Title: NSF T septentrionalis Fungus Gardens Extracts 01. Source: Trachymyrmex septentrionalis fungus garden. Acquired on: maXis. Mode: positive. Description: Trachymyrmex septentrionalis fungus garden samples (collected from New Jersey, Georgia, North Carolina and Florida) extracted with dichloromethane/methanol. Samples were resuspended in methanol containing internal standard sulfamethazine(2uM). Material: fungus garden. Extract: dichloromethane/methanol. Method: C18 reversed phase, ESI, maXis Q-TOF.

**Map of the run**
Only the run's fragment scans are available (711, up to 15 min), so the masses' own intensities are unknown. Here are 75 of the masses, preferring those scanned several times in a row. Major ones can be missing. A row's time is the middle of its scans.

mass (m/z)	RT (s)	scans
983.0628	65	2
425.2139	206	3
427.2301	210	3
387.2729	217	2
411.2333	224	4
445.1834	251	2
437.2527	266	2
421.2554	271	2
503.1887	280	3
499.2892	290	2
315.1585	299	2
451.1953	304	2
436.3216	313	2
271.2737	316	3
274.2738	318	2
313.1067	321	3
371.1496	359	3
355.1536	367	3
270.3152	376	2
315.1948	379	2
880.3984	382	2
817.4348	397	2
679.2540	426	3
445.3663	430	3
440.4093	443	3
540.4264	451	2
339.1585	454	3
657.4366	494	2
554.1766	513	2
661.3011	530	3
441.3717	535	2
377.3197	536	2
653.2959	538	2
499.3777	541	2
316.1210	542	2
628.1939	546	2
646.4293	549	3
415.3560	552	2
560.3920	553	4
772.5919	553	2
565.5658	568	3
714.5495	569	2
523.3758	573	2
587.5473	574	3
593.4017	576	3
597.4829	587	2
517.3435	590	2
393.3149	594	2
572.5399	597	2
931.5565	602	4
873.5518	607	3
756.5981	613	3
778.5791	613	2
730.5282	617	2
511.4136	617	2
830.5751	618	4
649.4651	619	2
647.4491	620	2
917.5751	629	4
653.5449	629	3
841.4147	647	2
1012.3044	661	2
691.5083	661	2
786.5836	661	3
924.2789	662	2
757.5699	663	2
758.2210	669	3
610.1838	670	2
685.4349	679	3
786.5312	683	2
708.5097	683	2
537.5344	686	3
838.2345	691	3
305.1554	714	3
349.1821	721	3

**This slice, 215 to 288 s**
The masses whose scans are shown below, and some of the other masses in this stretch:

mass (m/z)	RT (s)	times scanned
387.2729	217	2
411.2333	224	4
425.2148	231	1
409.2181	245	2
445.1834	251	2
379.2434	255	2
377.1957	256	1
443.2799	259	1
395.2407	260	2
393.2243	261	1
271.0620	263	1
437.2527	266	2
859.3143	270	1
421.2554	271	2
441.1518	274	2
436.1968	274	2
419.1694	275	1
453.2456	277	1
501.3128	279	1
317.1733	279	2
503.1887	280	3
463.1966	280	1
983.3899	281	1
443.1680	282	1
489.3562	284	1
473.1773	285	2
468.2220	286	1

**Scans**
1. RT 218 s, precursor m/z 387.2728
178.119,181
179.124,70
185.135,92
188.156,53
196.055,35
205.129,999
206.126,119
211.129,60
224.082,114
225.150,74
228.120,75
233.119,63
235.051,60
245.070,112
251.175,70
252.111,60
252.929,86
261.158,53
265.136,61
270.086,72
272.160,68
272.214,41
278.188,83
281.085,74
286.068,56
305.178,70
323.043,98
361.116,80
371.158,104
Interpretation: Ion formula C20H36N4NaO2+; adduct and structure open. A better scan would help confirm this.

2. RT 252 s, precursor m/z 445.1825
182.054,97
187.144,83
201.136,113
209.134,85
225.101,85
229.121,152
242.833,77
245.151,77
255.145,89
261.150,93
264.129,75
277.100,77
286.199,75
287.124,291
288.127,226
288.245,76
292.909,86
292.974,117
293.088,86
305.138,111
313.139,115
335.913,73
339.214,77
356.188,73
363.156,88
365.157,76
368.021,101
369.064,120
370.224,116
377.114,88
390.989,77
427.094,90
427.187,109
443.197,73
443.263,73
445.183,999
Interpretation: Ion formula C22H30NaO8+; adduct and structure open.

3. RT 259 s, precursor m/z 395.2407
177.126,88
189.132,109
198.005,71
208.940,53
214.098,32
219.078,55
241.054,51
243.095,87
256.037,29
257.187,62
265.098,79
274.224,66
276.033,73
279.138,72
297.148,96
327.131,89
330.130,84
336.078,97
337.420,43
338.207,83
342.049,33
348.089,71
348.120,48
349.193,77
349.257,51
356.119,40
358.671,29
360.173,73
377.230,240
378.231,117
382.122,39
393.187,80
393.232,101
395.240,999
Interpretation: Ion formula probably C20H36NaO6+.

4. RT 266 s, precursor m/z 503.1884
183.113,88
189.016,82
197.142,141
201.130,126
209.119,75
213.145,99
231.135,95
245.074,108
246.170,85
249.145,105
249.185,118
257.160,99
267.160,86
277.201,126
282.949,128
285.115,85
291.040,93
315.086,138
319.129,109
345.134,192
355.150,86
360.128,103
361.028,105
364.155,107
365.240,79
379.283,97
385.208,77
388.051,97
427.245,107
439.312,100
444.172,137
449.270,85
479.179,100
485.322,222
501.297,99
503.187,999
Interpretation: Ion formula probably C24H32NaO10+. This ion alone may not settle the call.

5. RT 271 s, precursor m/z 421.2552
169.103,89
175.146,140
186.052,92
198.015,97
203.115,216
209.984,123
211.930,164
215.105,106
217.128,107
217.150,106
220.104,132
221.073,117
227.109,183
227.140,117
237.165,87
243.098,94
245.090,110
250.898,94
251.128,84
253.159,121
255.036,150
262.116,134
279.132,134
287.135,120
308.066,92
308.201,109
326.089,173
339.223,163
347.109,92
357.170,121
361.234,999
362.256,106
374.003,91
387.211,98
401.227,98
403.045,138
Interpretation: Ion formula probably C22H38NaO6+. Some main peaks are unassigned, so the spectrum may be mixed.

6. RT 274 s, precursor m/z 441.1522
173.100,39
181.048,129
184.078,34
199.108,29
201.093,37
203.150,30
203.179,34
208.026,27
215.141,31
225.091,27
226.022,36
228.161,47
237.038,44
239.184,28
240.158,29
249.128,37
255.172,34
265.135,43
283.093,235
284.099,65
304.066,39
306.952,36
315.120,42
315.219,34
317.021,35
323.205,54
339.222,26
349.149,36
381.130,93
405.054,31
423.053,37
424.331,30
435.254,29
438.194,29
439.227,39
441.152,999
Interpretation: Ion formula probably C22H26NaO8+.

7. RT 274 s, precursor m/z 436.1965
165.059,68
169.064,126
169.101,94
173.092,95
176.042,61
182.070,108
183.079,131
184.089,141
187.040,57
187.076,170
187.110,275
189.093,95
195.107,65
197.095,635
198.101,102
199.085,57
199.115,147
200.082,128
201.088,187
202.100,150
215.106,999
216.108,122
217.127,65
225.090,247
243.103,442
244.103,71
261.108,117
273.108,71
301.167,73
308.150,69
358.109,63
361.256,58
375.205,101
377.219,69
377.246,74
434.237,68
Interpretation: Ion formula probably C22H30NO8+. A better scan would help confirm this.

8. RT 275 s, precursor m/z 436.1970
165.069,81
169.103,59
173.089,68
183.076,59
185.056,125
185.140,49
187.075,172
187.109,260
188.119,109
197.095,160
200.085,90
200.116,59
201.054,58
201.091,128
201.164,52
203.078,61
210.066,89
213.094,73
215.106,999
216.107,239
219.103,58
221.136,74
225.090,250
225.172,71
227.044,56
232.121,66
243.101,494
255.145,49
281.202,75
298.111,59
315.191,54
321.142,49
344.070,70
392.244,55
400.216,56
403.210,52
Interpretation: Ion formula probably C22H30NO8+. Estimated probability 0.58.
Assigned peaks: 187.075 = C12H11O2+; 188.119 = C13H16O+•; 197.095 = C14H13O+; 201.054 = C12H9O3+; 201.091 = C13H13O2+; 201.164 = C15H21+; 215.106 = C14H15O2+; 225.090 = C15H13O2+; 243.101 = C15H15O3+; 255.145 = C10H23O7+
Candidates for C22H26O8 [M+NH4]+, with the chance of each: C=C1C(=O)OC2C=C(C)C(OC(C)=O)CC=C(C=O)CC(OC(=O)C(C)=CCO)C12 (18%); C=C1C(=O)OC2C=C(CO)C=CC3OC3(C)CC(OC(=O)C(C)=CCOC(C)=O)C12 (5%); other (77%)

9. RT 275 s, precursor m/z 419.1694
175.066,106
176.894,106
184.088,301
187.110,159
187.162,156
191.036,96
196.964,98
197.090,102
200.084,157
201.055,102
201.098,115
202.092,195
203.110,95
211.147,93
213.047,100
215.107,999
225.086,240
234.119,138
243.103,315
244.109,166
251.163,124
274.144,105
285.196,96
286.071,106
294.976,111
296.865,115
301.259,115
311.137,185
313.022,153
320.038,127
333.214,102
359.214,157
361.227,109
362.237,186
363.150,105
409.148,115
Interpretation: Ion formula C22H27O8+; adduct and structure open. Some main peaks are unassigned, so the spectrum may be mixed.

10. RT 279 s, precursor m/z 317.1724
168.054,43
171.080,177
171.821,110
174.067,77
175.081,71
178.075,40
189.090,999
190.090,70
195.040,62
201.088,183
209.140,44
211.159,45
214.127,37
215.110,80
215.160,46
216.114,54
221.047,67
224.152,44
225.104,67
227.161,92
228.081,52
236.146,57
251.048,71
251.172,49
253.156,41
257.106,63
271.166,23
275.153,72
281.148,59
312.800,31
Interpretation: Ion formula probably C17H26NaO4+.

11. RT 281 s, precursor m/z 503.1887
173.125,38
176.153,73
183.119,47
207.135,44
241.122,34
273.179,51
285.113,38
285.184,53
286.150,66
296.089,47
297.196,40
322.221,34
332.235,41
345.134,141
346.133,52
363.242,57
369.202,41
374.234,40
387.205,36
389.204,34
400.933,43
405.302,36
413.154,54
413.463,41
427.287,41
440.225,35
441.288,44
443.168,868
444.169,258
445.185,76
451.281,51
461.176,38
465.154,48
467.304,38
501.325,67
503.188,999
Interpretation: Ion formula probably C24H32NaO10+. Estimated probability 0.84.
Assigned peaks: 207.135 = C11H20NaO2+; 285.113 = C17H17O4+; 285.184 = C19H25O2+; 345.134 = C19H21O6+; 369.202 = C21H30NaO4+; 443.168 = C22H28NaO8+ (C2H4O2 lost); 461.176 = C22H30NaO9+ (C2H2O lost); 503.188 = precursor

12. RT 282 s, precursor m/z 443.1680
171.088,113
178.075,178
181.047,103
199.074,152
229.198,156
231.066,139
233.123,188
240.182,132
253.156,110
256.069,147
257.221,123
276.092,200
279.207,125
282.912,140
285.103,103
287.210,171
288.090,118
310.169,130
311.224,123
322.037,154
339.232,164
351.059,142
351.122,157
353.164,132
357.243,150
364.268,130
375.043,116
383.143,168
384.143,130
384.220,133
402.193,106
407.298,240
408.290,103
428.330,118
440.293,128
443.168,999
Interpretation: Ion formula probably C22H28NaO8+. Some main peaks are unassigned, so the spectrum may be mixed.

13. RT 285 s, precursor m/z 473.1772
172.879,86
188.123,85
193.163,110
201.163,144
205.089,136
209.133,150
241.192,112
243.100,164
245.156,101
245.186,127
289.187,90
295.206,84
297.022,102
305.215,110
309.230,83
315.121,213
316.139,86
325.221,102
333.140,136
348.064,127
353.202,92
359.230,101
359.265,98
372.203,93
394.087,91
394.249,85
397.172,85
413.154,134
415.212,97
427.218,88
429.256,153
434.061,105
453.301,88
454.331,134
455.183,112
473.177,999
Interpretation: Ion formula probably C23H30NaO9+. A better scan would help confirm this.

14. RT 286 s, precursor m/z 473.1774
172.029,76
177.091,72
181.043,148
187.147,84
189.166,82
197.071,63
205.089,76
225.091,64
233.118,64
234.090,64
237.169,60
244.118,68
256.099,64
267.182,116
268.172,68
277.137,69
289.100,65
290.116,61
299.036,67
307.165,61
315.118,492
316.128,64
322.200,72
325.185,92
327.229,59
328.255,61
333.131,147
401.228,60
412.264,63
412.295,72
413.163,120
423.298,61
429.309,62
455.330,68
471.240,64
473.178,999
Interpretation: Ion formula probably C23H30NaO9+. A better scan would help confirm this.

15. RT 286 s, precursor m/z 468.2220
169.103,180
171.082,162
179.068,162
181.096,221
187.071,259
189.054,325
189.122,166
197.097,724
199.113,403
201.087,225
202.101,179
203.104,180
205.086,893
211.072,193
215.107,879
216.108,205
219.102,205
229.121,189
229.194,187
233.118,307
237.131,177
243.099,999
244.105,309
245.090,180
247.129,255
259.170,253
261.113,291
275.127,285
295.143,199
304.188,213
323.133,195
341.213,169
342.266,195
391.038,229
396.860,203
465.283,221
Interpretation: C23H34NO9+; most likely C23H30O9 as [M+NH4]+. No structure assigned.

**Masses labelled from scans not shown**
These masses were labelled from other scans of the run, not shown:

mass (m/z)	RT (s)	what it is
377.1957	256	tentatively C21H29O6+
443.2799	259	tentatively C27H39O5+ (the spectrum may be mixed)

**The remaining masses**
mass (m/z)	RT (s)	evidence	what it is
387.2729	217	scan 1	probably C20H36N4NaO2+
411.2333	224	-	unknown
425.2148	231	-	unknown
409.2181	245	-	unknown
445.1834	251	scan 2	probably C22H30NaO8+
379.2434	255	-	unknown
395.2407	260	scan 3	tentatively C20H36NaO6+
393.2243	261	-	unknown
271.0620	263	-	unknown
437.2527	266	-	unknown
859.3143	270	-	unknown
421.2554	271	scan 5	tentatively C22H38NaO6+ (the spectrum may be mixed)
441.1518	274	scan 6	tentatively C22H26NaO8+
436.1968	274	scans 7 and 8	tentatively C22H30NO8+
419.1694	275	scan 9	probably C22H27O8+ (the spectrum may be mixed)
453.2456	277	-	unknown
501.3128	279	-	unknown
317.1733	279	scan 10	tentatively C17H26NaO4+
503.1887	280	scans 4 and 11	tentatively C24H32NaO10+
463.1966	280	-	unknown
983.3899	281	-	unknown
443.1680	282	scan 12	tentatively C22H28NaO8+ (the spectrum may be mixed)
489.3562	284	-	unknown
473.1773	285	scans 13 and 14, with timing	probably [M+Na]+ of the molecule that gives 468.2220 (C23H30O9)
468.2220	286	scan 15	probably C23H30O9 [M+NH4]+

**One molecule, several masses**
- At 286 s, 2 masses probably come from one molecule, C23H30O9: 468.2220 [M+NH4]+ and 473.1773 [M+Na]+.